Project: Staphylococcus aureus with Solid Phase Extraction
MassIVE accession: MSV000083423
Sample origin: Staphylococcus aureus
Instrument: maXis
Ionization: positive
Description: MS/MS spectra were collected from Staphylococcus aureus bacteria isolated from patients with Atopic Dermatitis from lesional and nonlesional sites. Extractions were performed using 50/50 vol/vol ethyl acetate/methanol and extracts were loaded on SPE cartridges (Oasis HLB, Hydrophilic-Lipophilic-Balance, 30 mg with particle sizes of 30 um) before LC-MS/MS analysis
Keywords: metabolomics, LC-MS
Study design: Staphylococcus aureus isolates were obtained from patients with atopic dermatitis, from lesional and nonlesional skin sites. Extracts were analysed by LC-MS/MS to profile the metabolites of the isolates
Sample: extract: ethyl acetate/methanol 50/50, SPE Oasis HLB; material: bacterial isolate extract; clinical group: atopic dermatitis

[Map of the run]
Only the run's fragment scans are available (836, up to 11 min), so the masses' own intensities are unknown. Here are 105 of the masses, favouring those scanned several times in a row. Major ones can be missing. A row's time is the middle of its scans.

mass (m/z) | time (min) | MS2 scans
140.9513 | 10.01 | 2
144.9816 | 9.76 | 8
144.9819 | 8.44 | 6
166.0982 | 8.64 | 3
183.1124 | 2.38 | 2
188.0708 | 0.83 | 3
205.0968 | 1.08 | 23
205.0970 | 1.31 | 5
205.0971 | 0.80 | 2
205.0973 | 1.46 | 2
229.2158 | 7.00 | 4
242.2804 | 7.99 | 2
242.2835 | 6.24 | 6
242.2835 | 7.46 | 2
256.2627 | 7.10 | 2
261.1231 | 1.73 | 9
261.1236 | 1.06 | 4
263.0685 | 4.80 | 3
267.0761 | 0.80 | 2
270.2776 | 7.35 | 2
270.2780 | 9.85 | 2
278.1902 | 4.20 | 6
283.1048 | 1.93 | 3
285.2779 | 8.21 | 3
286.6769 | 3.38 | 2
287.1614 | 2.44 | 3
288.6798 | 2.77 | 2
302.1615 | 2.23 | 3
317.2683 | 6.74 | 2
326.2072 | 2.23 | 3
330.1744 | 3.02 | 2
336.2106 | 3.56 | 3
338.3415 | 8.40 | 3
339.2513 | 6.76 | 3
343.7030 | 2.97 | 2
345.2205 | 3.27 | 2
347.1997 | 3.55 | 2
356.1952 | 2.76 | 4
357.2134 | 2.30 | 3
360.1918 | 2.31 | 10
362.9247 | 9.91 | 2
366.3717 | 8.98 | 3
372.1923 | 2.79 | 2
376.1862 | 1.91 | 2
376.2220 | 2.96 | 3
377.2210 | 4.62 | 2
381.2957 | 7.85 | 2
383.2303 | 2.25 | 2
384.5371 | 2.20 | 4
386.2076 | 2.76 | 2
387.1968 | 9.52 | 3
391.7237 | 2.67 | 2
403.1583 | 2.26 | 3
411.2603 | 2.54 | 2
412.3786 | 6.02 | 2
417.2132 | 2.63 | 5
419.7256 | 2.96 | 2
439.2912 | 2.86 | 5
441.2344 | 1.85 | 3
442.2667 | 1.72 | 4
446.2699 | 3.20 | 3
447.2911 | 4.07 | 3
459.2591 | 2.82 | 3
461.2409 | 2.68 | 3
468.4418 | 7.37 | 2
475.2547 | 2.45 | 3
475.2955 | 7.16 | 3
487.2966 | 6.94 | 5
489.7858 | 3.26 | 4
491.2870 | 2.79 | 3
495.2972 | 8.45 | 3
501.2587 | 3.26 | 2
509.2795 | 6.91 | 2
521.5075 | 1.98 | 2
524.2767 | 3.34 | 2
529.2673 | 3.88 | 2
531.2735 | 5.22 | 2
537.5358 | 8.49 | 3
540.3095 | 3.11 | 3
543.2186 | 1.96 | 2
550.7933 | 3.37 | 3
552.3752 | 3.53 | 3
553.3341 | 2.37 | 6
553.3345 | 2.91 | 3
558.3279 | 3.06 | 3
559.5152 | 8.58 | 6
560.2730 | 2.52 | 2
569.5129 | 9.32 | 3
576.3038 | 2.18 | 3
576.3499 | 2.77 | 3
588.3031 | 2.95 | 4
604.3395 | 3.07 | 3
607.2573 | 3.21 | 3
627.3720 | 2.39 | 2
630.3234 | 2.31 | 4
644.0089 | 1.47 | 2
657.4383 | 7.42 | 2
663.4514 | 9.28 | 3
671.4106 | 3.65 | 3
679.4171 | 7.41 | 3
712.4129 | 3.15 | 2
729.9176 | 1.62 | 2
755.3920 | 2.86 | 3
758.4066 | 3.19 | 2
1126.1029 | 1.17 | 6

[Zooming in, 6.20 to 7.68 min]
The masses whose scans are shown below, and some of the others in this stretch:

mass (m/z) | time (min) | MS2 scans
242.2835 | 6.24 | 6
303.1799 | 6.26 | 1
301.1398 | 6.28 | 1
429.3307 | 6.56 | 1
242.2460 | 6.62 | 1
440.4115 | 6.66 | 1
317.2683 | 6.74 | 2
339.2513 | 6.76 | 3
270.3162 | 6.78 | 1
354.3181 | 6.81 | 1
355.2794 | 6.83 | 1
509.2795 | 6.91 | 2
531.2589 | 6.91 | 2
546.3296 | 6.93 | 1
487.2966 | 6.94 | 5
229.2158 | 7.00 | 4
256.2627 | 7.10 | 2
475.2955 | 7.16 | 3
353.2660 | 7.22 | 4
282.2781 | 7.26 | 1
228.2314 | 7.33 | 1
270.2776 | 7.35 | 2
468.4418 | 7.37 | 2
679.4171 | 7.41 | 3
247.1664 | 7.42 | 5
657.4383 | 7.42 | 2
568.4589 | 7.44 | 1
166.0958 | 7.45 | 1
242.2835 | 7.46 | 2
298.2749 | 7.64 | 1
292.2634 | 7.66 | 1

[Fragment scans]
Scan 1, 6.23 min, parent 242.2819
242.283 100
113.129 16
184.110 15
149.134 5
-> Ion formula probably C16H36N+.

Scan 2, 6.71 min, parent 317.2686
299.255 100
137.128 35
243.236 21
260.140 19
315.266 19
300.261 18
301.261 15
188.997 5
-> Probably MG 15:0, C18H36O4, as [M+H]+. Much of the strong signal is not assigned to this ion.

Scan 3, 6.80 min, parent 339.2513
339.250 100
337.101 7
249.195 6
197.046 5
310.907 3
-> Appears at about the same time as scan 2, and the two masses fit one molecule, C18H36O4, as [M+H]+ there and [M+Na]+ here. So this ion is probably C18H36NaO4+.

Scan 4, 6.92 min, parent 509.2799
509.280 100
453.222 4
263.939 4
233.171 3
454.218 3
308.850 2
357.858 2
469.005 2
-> Ion formula probably C29H43NaO4P+. Another ion of the same compound would help confirm this.

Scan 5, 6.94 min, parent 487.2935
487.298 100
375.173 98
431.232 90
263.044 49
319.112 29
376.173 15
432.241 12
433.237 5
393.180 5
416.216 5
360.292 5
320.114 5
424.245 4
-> [M+H]+ of C29H43O4P; best candidate, uncertain: CC(C)(C)c1cc2c(c(C(C)(C)C)c1)OP(=O)(O)Oc1c(cc(C(C)(C)C)cc1C(C)(C)C)C2. Estimated probability 0.55. Class: Organic phosphoric acids and derivatives.
Possible structures for C29H43O4P [M+H]+ (probability):
CC(C)(C)c1cc2c(c(C(C)(C)C)c1)OP(=O)(O)Oc1c(cc(C(C)(C)C)cc1C(C)(C)C)C2 (0.55)
COP1(=O)Oc2c(cc(C(C)(C)C)cc2C(C)(C)C)-c2cc(C(C)(C)C)cc(C(C)(C)C)c2O1 (0.03)
CC(C)(C)c1cc(C(C)(C)C)c2cc1Cc1cc(c(C(C)(C)C)cc1C(C)(C)C)OP(=O)(O)O2 (0.03)
not listed (0.39)
Peak assignments:
487.298 C29H44O4P+ (precursor)
431.232 C25H36O4P+
375.173 C21H28O4P+
319.112 C17H20O4P+
263.044 C13H12O4P+

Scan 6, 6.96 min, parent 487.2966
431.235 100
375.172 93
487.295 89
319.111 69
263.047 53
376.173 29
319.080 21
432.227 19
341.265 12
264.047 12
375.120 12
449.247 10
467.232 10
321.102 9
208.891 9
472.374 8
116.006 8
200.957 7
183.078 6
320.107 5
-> Ion formula probably C29H44O4P+. A better scan would help confirm this. Estimated probability 0.77.
Possible structures for C29H43O4P [M+H]+ (probability):
CC(C)(C)c1cc2c(c(C(C)(C)C)c1)OP(=O)(O)Oc1c(cc(C(C)(C)C)cc1C(C)(C)C)C2 (0.31)
not listed (0.69)
Peak assignments:
487.295 C29H44O4P+ (precursor)
431.235 C25H36O4P+
375.172 C21H28O4P+
319.111 C17H20O4P+

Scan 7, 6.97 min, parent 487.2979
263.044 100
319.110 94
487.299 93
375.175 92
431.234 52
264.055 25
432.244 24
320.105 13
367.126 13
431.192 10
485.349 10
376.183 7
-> [M+H]+ of C29H43O4P; best candidate, uncertain: CC(C)(C)c1cc2c(c(C(C)(C)C)c1)OP(=O)(O)Oc1c(cc(C(C)(C)C)cc1C(C)(C)C)C2. Estimated probability 0.52. Class: Organic phosphoric acids and derivatives.
Possible structures for C29H43O4P [M+H]+ (probability):
CC(C)(C)c1cc2c(c(C(C)(C)C)c1)OP(=O)(O)Oc1c(cc(C(C)(C)C)cc1C(C)(C)C)C2 (0.52)
CC(C)(C)c1ccc2c(C(C)(C)C)c1Cc1c(C(C)(C)C)ccc(c1C(C)(C)C)OP(=O)(O)O2 (0.04)
COP1(=O)Oc2c(cc(C(C)(C)C)cc2C(C)(C)C)-c2cc(C(C)(C)C)cc(C(C)(C)C)c2O1 (0.04)
CC(C)(C)c1cc2c(c(C(C)(C)C)c1)Cc1c(cc(C(C)(C)C)cc1C(C)(C)C)OP(=O)(O)O2 (0.04)
not listed (0.36)
Peak assignments:
487.299 C29H44O4P+ (precursor)
431.234 C25H36O4P+
319.110 C17H20O4P+
263.044 C13H12O4P+

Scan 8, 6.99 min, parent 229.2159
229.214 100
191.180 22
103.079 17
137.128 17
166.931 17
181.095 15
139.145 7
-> C14H29O2+; most likely C14H28O2 as [M+H]+. No structure assigned.

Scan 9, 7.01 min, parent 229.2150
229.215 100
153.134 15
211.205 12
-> Ion formula probably C14H29O2+. A better scan would help confirm this.

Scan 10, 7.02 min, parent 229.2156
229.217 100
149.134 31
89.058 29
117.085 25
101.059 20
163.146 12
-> C14H29O2+; most likely C14H28O2 as [M+H]+. No structure assigned. Estimated probability 0.80.
Peak assignments:
229.217 C14H29O2+ (precursor)
163.146 C12H19+
149.134 C11H17+
101.059 C5H9O2+

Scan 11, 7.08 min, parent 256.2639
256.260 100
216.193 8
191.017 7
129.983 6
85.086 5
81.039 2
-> Ion formula probably C16H34NO+.

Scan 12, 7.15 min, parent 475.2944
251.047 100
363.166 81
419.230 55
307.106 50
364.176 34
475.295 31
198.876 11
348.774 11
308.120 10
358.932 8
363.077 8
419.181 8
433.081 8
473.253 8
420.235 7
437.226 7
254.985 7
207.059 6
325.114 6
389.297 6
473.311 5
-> [M+H]+ of C28H43O4P; best candidate, uncertain: bis(2,4-ditert-butylphenyl) hydrogen phosphate, CC(C)(C)c1ccc(OP(=O)(O)Oc2ccc(C(C)(C)C)cc2C(C)(C)C)c(C(C)(C)C)c1. A better scan would help confirm this. Estimated probability 0.53.
Possible structures for C28H43O4P [M+H]+ (probability):
bis(2,4-ditert-butylphenyl) hydrogen phosphate, CC(C)(C)c1ccc(OP(=O)(O)Oc2ccc(C(C)(C)C)cc2C(C)(C)C)c(C(C)(C)C)c1 (0.53)
bis(3,5-ditert-butylphenyl) hydrogen phosphate, CC(C)(C)c1cc(OP(=O)(O)Oc2cc(C(C)(C)C)cc(C(C)(C)C)c2)cc(C(C)(C)C)c1 (0.03)
not listed (0.44)
Peak assignments:
475.295 C28H44O4P+ (precursor)
419.230 C24H36O4P+
307.106 C16H20O4P+

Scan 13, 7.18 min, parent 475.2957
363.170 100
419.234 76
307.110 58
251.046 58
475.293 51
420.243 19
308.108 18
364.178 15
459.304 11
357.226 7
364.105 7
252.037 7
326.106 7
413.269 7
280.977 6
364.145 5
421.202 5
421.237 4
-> [M+H]+ of C28H43O4P; best candidate, uncertain: bis(2,4-ditert-butylphenyl) hydrogen phosphate, CC(C)(C)c1ccc(OP(=O)(O)Oc2ccc(C(C)(C)C)cc2C(C)(C)C)c(C(C)(C)C)c1. Estimated probability 0.56. Class: Organic phosphoric acids and derivatives.
Possible structures for C28H43O4P [M+H]+ (probability):
bis(2,4-ditert-butylphenyl) hydrogen phosphate, CC(C)(C)c1ccc(OP(=O)(O)Oc2ccc(C(C)(C)C)cc2C(C)(C)C)c(C(C)(C)C)c1 (0.56)
not listed (0.44)
Peak assignments:
475.293 C28H44O4P+ (precursor)
419.234 C24H36O4P+
363.170 C20H28O4P+
307.110 C16H20O4P+

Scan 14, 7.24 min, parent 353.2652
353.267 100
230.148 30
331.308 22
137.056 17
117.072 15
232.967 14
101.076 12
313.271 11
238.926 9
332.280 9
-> Ion formula probably C19H38NaO4+. Another ion of the same compound would help confirm this.

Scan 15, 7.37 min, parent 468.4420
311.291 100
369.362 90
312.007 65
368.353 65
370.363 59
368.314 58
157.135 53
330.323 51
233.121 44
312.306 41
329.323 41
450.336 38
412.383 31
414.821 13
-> Composition C29H58NO3+; not identified further. A better scan would help confirm this.

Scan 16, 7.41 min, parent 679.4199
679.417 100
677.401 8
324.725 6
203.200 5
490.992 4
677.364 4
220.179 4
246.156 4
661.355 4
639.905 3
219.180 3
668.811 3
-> Ion formula probably C39H60NaO8+. Another ion of the same compound would help confirm this.

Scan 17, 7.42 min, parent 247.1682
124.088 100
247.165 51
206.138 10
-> Composition C12H19N6+; not identified further. A better scan would help confirm this.

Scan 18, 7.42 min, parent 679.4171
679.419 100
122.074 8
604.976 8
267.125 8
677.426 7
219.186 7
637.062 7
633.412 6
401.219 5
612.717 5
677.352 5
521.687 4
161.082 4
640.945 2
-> Composition C39H60NaO8+; not identified further. Another ion of the same compound would help confirm this.

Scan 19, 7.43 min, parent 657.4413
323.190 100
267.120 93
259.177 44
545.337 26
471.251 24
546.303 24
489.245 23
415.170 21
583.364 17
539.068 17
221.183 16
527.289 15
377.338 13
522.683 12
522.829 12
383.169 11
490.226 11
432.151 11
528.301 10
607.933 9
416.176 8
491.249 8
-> Ion formula probably C39H61O8+. A better scan would help confirm this. Much of the strong signal is not assigned to this ion.

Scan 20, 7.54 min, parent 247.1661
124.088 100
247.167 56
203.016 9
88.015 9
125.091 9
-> Composition C12H19N6+; not identified further. A better scan would help confirm this. Estimated probability 0.92.
Peak assignments:
247.167 C12H19N6+ (precursor)
124.088 C6H10N3+

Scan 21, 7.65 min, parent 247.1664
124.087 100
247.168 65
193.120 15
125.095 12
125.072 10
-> Ion formula probably C12H19N6+. A better scan would help confirm this. Estimated probability 0.90.
Peak assignments:
247.168 C12H19N6+ (precursor)
193.120 C8H13N6+
124.087 C6H10N3+

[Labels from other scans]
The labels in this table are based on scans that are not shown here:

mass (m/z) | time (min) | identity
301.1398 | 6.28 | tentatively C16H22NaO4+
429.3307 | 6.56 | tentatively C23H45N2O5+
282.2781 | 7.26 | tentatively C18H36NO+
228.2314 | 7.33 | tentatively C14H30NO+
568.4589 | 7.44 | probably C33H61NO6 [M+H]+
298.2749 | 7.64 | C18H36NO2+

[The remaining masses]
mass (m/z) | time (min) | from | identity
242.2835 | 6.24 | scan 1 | tentatively C16H36N+
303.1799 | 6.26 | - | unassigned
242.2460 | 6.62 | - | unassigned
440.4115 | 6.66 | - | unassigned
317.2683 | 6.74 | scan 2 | likely MG 15:0, C18H36O4 [M+H]+ (the spectrum may be mixed)
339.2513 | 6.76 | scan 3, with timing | probably [M+Na]+ of the molecule that gives 317.2683 (likely MG 15:0)
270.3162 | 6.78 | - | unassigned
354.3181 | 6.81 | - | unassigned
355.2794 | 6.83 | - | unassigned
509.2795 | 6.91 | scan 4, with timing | probably [M+Na]+ of the molecule that gives 487.2966 (C29H43O4P), usually a lab contaminant
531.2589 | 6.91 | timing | probably [M+2Na-H]+ of the molecule that gives 487.2966 (C29H43O4P), usually a lab contaminant
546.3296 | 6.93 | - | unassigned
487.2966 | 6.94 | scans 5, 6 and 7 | tentatively CC(C)(C)c1cc2c(c(C(C)(C)C)c1)OP(=O)(O)Oc1c(cc(C(C)(C)C)cc1C(C)(C)C)C2, C29H43O4P [M+H]+, usually a lab contaminant
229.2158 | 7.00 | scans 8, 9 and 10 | probably C14H28O2 [M+H]+
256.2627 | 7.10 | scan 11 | tentatively C16H34NO+
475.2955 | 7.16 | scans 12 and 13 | tentatively bis(2,4-ditert-butylphenyl) hydrogen phosphate, C28H43O4P [M+H]+, usually a lab contaminant
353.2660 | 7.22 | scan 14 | tentatively C19H38NaO4+
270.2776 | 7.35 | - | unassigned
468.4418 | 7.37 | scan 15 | probably C29H58NO3+
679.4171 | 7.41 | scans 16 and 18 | tentatively C39H60NaO8+
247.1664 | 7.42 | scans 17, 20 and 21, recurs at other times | probably C12H19N6+ (perhaps background, or a peak's tail)
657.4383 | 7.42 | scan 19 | tentatively C39H61O8+ (the spectrum may be mixed)
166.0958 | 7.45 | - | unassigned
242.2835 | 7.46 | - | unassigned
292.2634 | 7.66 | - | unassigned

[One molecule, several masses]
- At 6.74 min, 2 masses probably come from one molecule, likely MG 15:0 (C18H36O4): 317.2683 [M+H]+ and 339.2513 [M+Na]+.
- At 6.94 min, 3 masses probably come from one molecule, tentatively CC(C)(C)c1cc2c(c(C(C)(C)C)c1)OP(=O)(O)Oc1c(cc(C(C)(C)C)cc1C(C)(C)C)C2 (C29H43O4P), usually a lab contaminant: 487.2966 [M+H]+, 509.2795 [M+Na]+ and 531.2589 [M+2Na-H]+.